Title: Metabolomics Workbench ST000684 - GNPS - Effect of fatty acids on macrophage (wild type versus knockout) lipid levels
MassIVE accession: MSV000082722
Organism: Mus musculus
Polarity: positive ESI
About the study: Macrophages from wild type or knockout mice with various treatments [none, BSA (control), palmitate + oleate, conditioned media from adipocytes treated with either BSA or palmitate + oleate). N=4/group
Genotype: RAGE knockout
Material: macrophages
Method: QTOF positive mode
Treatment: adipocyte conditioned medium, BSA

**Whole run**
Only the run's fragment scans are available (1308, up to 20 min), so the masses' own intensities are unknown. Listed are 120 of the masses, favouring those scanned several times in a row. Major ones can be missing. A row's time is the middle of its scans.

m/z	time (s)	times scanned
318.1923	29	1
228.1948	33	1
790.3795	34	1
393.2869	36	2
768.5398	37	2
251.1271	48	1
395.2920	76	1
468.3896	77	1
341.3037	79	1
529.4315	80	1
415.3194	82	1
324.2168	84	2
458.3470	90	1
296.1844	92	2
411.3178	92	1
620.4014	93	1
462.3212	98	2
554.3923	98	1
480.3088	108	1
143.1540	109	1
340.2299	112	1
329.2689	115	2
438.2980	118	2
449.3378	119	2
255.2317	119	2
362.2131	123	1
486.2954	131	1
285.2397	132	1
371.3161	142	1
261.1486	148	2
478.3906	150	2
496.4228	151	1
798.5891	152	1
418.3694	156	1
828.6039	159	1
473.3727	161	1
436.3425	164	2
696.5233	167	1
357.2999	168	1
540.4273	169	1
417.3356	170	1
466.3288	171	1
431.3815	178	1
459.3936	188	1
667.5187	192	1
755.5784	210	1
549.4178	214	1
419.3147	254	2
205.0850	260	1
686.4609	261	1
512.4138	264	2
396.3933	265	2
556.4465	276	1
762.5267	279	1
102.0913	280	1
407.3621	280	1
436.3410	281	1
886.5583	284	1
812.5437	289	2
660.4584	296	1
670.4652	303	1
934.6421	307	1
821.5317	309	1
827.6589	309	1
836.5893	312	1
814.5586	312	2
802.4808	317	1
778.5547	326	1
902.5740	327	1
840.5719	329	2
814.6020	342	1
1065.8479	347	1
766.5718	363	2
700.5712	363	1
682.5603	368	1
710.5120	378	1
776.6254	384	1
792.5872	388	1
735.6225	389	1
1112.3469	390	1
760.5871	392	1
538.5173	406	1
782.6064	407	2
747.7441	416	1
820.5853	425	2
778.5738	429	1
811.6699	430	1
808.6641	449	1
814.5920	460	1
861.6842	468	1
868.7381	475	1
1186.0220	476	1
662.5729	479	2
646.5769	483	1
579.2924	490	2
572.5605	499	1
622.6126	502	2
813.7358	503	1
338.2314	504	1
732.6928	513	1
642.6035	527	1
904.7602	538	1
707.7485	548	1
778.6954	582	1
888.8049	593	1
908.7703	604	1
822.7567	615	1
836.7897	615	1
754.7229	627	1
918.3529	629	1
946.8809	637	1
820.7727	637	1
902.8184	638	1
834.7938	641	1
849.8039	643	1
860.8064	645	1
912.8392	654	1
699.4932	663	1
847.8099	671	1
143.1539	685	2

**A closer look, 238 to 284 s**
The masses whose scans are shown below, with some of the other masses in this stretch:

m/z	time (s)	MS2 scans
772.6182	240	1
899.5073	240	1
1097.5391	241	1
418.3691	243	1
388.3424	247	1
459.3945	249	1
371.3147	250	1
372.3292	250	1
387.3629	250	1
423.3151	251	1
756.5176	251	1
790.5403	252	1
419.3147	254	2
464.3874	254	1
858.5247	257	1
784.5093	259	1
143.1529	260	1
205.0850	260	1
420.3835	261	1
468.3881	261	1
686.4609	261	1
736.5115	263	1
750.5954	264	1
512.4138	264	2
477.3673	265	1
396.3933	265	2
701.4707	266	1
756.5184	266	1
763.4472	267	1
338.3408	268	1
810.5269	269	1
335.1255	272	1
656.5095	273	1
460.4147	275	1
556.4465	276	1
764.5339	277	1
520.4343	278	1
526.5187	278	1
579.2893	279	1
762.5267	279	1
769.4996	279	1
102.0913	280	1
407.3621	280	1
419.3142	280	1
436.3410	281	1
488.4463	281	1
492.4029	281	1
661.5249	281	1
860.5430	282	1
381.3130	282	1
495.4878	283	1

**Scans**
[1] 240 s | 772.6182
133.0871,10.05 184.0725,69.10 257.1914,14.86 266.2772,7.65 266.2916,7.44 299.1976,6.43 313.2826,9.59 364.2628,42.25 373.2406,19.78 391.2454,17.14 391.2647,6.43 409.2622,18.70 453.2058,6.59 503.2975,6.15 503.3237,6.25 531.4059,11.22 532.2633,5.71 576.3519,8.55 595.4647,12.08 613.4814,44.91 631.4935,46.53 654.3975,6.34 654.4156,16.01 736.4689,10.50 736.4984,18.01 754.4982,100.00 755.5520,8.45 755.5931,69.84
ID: [M+H]+ of PC O-36:2, C44H86NO7P (rule-based lipid annotation).
Peak assignments:
- m/z 184.0725 C5H15NO4P+
- m/z 299.1976 C13H32O5P+
- m/z 391.2647 C27H35O2+
- m/z 755.5931 C44H84O7P+ loss of NH3

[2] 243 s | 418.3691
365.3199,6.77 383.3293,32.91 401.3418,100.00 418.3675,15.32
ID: Ion formula C27H48NO2+; adduct and structure open. Confidence 1.00. Class: Steroids and steroid derivatives.
Peak assignments:
- m/z 365.3199 C27H41+ loss of 2 H2O + NH3
- m/z 383.3293 C27H43O+ loss of H2O + NH3
- m/z 401.3418 C27H45O2+ loss of NH3
- m/z 418.3675 precursor

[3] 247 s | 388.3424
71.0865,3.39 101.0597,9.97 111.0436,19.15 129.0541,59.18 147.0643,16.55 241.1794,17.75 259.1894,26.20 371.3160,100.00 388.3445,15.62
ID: Ion formula C22H46NO4+; adduct and structure open. Confidence 1.00.
Peak assignments:
- m/z 101.0597 C5H9O2+
- m/z 111.0436 C6H7O2+
- m/z 129.0541 C6H9O3+
- m/z 147.0643 C6H11O4+
- m/z 259.1894 C14H27O4+
- m/z 371.3160 C22H43O4+ loss of NH3
- m/z 388.3445 precursor

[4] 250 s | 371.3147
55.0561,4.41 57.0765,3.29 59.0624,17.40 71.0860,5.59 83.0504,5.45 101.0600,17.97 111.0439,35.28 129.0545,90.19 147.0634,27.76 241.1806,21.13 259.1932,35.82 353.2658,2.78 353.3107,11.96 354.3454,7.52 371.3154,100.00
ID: Ion formula probably C22H43O4+. This ion alone may not settle the call. Confidence 0.74.
Peak assignments:
- m/z 71.0860 C5H11+
- m/z 101.0600 C5H9O2+
- m/z 111.0439 C6H7O2+
- m/z 129.0545 C6H9O3+
- m/z 241.1806 C14H25O3+
- m/z 371.3154 precursor

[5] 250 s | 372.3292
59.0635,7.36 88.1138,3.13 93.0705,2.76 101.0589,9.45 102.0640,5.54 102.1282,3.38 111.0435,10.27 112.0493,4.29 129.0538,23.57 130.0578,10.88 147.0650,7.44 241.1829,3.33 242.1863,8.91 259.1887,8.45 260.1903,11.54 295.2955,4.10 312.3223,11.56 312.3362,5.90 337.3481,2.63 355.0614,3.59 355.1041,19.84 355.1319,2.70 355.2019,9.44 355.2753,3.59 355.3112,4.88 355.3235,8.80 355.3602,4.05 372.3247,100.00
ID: Fragments with one fitting formula: 102.1282 C6H16N+, 93.0705 C7H9+.

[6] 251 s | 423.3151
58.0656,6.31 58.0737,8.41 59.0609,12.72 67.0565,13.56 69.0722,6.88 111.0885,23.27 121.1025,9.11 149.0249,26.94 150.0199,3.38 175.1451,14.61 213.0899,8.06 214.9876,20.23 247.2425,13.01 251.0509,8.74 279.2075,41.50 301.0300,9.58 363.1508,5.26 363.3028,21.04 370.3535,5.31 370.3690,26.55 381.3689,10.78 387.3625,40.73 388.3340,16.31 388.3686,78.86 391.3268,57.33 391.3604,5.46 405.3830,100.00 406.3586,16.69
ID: Fragments with one fitting formula: 59.0609 C2H7N2+, 58.0656 C3H8N+.

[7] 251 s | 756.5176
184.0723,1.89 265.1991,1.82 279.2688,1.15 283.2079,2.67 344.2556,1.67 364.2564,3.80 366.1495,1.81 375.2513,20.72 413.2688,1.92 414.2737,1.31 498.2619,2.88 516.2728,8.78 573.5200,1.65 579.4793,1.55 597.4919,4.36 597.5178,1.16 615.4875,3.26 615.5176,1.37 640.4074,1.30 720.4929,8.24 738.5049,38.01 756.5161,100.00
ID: Ion formula C41H75NO9P+; adduct and structure open. Confidence 0.98.
Peak assignments:
- m/z 184.0723 C5H15NO4P+
- m/z 265.1991 C13H29O5+
- m/z 375.2513 C23H35O4+
- m/z 413.2688 C26H37O4+
- m/z 498.2619 C25H41NO7P+
- m/z 516.2728 C25H43NO8P+
- m/z 573.5200 C38H69O3+
- m/z 615.4875 C39H68O3P+
- m/z 720.4929 C41H71NO7P+ loss of 2 H2O
- m/z 738.5049 C41H73NO8P+ loss of H2O
- m/z 756.5161 precursor

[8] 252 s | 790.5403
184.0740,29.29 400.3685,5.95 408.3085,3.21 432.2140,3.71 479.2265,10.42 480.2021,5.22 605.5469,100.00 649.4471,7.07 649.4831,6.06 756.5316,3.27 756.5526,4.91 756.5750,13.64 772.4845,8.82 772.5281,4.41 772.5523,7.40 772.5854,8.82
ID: Ion formula probably C45H77NO8P+. Confidence 0.76. Class: Glycerophospholipids.
Peak assignments:
- m/z 184.0740 C5H15NO4P+
- m/z 605.5469 C39H73O4+
- m/z 772.5281 C45H75NO7P+ loss of H2O

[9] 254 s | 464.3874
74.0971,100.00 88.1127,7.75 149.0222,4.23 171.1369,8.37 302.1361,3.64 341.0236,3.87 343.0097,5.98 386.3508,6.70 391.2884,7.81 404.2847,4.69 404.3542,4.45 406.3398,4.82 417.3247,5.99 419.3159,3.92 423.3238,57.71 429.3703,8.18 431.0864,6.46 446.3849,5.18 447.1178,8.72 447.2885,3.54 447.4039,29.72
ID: Fragments with one fitting formula: 88.1127 C5H14N+, 74.0971 C4H12N+.

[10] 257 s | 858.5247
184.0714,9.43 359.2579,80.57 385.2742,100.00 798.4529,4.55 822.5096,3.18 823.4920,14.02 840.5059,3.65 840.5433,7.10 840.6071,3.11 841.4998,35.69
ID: Ion formula probably C48H77NO10P+.
Peak assignments:
- m/z 359.2579 C23H35O3+
- m/z 385.2742 C25H37O3+
- m/z 823.4920 C48H72O9P+ loss of H2O + NH3
- m/z 841.4998 C48H74O10P+ loss of NH3

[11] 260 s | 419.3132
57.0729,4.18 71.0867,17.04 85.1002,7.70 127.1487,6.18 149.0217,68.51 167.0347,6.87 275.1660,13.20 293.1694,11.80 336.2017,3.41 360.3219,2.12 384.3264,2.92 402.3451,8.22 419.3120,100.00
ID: Ion formula probably C26H43O4+. This spectrum alone may not be enough to confirm it.

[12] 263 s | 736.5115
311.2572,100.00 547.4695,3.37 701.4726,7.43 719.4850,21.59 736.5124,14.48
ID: Likely formula C38H71O10P ([M+NH4]+, ion C38H75NO10P+). Confidence 0.94. Class: Glycerophospholipids.
Peak assignments:
- m/z 311.2572 C19H35O3+
- m/z 701.4726 C38H70O9P+ loss of H2O + NH3
- m/z 719.4850 C38H72O10P+ loss of NH3
- m/z 736.5124 precursor

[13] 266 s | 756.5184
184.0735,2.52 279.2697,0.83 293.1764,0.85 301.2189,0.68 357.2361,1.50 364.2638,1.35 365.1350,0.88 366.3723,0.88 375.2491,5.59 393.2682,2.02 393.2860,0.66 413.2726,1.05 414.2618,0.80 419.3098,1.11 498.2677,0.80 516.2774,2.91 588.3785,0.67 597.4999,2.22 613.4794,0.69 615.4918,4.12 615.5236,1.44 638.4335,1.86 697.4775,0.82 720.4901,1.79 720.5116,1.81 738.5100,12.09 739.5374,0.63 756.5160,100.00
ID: Ion formula probably C41H75NO9P+. Confidence 0.54.
Peak assignments:
- m/z 184.0735 C5H15NO4P+
- m/z 364.2638 C25H34NO+
- m/z 365.1350 C15H26O8P+
- m/z 366.3723 C24H48NO+
- m/z 597.4999 C36H70O4P+
- m/z 615.4918 C39H68O3P+
- m/z 638.4335 C39H61NO4P+
- m/z 697.4775 C39H70O8P+ loss of C2H5NO
- m/z 738.5100 C41H73NO8P+ loss of H2O
- m/z 756.5160 precursor

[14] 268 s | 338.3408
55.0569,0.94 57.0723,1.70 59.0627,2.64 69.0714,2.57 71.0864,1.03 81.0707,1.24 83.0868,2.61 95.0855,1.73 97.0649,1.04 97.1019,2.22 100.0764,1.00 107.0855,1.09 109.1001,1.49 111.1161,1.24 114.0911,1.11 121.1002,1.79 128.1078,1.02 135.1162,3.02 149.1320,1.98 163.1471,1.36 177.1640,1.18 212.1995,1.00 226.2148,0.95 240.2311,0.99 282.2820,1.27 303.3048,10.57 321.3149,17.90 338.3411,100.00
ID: Ion formula C22H44NO+; adduct and structure open. Confidence 1.00.
Peak assignments:
- m/z 71.0864 C5H11+
- m/z 81.0707 C6H9+
- m/z 95.0855 C7H11+
- m/z 97.0649 C6H9O+
- m/z 97.1019 C7H13+
- m/z 100.0764 C5H10NO+
- m/z 107.0855 C8H11+
- m/z 109.1001 C8H13+
- m/z 111.1161 C8H15+
- m/z 114.0911 C6H12NO+
- m/z 121.1002 C9H13+
- m/z 128.1078 C7H14NO+
- m/z 135.1162 C10H15+
- m/z 149.1320 C11H17+
- m/z 163.1471 C12H19+
- m/z 177.1640 C13H21+
- m/z 212.1995 C13H26NO+
- m/z 226.2148 C14H28NO+
- m/z 240.2311 C15H30NO+ loss of C7H14
- m/z 303.3048 C22H39+ loss of H2O + NH3
- m/z 321.3149 C22H41O+ loss of NH3
- m/z 338.3411 precursor

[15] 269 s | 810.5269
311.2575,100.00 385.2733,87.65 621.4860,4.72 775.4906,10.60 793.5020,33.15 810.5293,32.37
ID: Likely formula C44H73O10P ([M+NH4]+, ion C44H77NO10P+). Confidence 0.98.
Peak assignments:
- m/z 311.2575 C19H35O3+
- m/z 775.4906 C44H72O9P+ loss of H2O + NH3
- m/z 793.5020 C44H74O10P+ loss of NH3
- m/z 810.5293 precursor

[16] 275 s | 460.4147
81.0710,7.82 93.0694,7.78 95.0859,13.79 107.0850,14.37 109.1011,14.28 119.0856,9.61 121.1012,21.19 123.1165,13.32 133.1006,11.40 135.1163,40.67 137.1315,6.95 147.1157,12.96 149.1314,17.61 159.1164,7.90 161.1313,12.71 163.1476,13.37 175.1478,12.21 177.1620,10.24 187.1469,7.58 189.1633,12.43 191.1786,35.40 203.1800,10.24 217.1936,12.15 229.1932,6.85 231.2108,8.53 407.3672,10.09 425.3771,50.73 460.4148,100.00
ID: Likely formula C30H50O2 ([M+NH4]+, ion C30H54NO2+). Confidence 0.97.
Peak assignments:
- m/z 93.0694 C7H9+
- m/z 95.0859 C7H11+
- m/z 107.0850 C8H11+
- m/z 109.1011 C8H13+
- m/z 119.0856 C9H11+
- m/z 121.1012 C9H13+
- m/z 123.1165 C9H15+
- m/z 133.1006 C10H13+
- m/z 135.1163 C10H15+
- m/z 137.1315 C10H17+
- m/z 147.1157 C11H15+
- m/z 149.1314 C11H17+
- m/z 159.1164 C12H15+
- m/z 161.1313 C12H17+
- m/z 163.1476 C12H19+
- m/z 175.1478 C13H19+
- m/z 187.1469 C14H19+
- m/z 189.1633 C14H21+
- m/z 191.1786 C14H23+
- m/z 203.1800 C15H23+
- m/z 217.1936 C16H25+
- m/z 229.1932 C17H25+
- m/z 231.2108 C17H27+
- m/z 407.3672 C30H47+ loss of 2 H2O + NH3
- m/z 425.3771 C30H49O+ loss of H2O + NH3
- m/z 460.4148 precursor
Ranked candidates for C30H50O2 [M+NH4]+:
- diepoxysqualene, CC(=CCCC=C(C)CCC=C(C)CCC1OC1(C)C)CCC=C(C)CCC1OC1(C)C (0.21)
- CC(=CCCC=C(C)CCC1OC1(C)C)CCC=C(C)CCC=C(C)CCC1OC1(C)C (0.04)
- Lup-20(29)-ene-2alpha,3beta-diol, C=C(C)C1CCC2(C)CCC3(C)C(CCC4C5(C)CC(O)C(O)C(C)(C)C5CCC43C)C12 (0.03)
- something else (0.72)

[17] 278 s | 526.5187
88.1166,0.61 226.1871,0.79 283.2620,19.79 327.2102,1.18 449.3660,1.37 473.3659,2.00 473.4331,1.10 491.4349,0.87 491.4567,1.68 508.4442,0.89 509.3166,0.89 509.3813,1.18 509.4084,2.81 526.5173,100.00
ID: Formula candidates: C33H68NO3+ 0.09.

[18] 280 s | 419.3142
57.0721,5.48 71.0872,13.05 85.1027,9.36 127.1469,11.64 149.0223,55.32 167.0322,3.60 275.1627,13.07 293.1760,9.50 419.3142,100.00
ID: Ion formula C26H43O4+; adduct and structure open. Confidence 0.99. Class: Benzene and substituted derivatives.
Peak assignments:
- m/z 127.1469 C9H19+
- m/z 149.0223 C8H5O3+
- m/z 275.1627 C17H23O3+
- m/z 293.1760 C17H25O4+
- m/z 419.3142 precursor

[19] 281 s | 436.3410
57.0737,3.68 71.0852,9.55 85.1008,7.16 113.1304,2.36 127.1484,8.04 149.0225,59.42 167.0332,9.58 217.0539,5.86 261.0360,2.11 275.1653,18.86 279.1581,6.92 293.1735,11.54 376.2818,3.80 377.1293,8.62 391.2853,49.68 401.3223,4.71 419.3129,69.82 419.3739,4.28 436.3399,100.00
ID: [M+NH4]+ of C26H42O4; probably Diisononyl phthalate, CC(C)CCCCCCOC(=O)c1ccccc1C(=O)OCCCCCCC(C)C or a near isomer. Confidence 0.76. Class: Benzene and substituted derivatives.
Peak assignments:
- m/z 71.0852 C5H11+
- m/z 85.1008 C6H13+
- m/z 127.1484 C9H19+
- m/z 149.0225 C8H5O3+
- m/z 167.0332 C8H7O4+
- m/z 279.1581 C16H23O4+
- m/z 293.1735 C17H25O4+
- m/z 376.2818 C23H38NO3+ loss of C3H8O
- m/z 391.2853 C24H39O4+ loss of C2H7N
- m/z 419.3129 C26H43O4+ loss of NH3
- m/z 436.3399 precursor

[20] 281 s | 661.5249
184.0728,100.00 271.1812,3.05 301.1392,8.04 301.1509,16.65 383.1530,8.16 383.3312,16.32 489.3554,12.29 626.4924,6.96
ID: SM 31:1;O2, C36H73N2O6P, [M+H]+; sphingomyelin by its class-specific fragments.
Peak assignments:
- m/z 184.0728 C5H15NO4P+
- m/z 301.1509 C10H26N2O6P+
- m/z 626.4924 C36H69NO5P+ loss of H2O + NH3

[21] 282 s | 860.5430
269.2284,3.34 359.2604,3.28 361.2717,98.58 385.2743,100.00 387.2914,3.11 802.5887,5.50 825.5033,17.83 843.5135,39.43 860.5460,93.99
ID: Ion formula probably C48H79NO10P+.
Peak assignments:
- m/z 361.2717 C23H37O3+
- m/z 385.2743 C25H37O3+
- m/z 825.5033 C48H74O9P+ loss of H2O + NH3
- m/z 843.5135 C48H76O10P+ loss of NH3
- m/z 860.5460 precursor

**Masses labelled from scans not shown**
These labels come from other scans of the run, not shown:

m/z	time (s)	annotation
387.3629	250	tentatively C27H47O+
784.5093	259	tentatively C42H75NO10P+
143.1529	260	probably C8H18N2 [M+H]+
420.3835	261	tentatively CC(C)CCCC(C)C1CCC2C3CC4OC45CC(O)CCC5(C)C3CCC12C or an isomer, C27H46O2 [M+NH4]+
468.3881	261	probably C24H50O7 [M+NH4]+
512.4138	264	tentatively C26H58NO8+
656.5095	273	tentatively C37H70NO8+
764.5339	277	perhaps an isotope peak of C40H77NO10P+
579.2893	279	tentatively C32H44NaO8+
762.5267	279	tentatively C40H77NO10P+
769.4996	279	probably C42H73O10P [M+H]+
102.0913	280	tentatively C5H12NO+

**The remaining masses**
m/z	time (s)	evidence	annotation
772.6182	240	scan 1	PC O-36:2, C44H86NO7P [M+H]+
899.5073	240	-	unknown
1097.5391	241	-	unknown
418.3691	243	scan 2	C27H48NO2+
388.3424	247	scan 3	C22H46NO4+
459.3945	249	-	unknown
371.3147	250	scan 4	tentatively C22H43O4+
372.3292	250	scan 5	unknown
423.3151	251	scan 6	unknown
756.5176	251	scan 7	C41H75NO9P+
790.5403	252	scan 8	tentatively C45H77NO8P+
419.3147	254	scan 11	tentatively C26H43O4+
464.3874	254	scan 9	unknown
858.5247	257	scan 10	tentatively C48H77NO10P+
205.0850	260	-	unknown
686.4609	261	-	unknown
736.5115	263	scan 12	probably C38H71O10P [M+NH4]+
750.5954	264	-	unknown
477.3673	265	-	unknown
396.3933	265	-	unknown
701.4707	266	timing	probably [M+H-H2O]+ of the molecule that gives 736.5115 (C38H71O10P)
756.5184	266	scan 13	tentatively C41H75NO9P+
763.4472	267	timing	probably [M+2Na-H]+ of the molecule that gives 736.5115 (C38H71O10P)
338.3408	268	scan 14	C22H44NO+
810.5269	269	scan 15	probably C44H73O10P [M+NH4]+
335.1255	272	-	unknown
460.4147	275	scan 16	probably C30H50O2 [M+NH4]+
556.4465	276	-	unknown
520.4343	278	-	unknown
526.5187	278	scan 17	unknown
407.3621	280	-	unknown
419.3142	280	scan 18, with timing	probably [M+H]+ of the molecule that gives 436.3410 (likely Diisononyl phthalate or an isomer), usually a lab contaminant
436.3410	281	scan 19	likely Diisononyl phthalate or an isomer, C26H42O4 [M+NH4]+, usually a lab contaminant
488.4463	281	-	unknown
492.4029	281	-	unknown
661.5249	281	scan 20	SM 31:1;O2, C36H73N2O6P [M+H]+
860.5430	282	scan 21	tentatively C48H79NO10P+
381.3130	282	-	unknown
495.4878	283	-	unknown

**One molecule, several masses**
- At 263 s, 3 masses probably come from one molecule, C38H71O10P: 736.5115 [M+NH4]+, 701.4707 [M+H-H2O]+ and 763.4472 [M+2Na-H]+.
- At 281 s, 2 masses probably come from one molecule, likely Diisononyl phthalate or an isomer (C26H42O4), usually a lab contaminant: 436.3410 [M+NH4]+ and 419.3142 [M+H]+.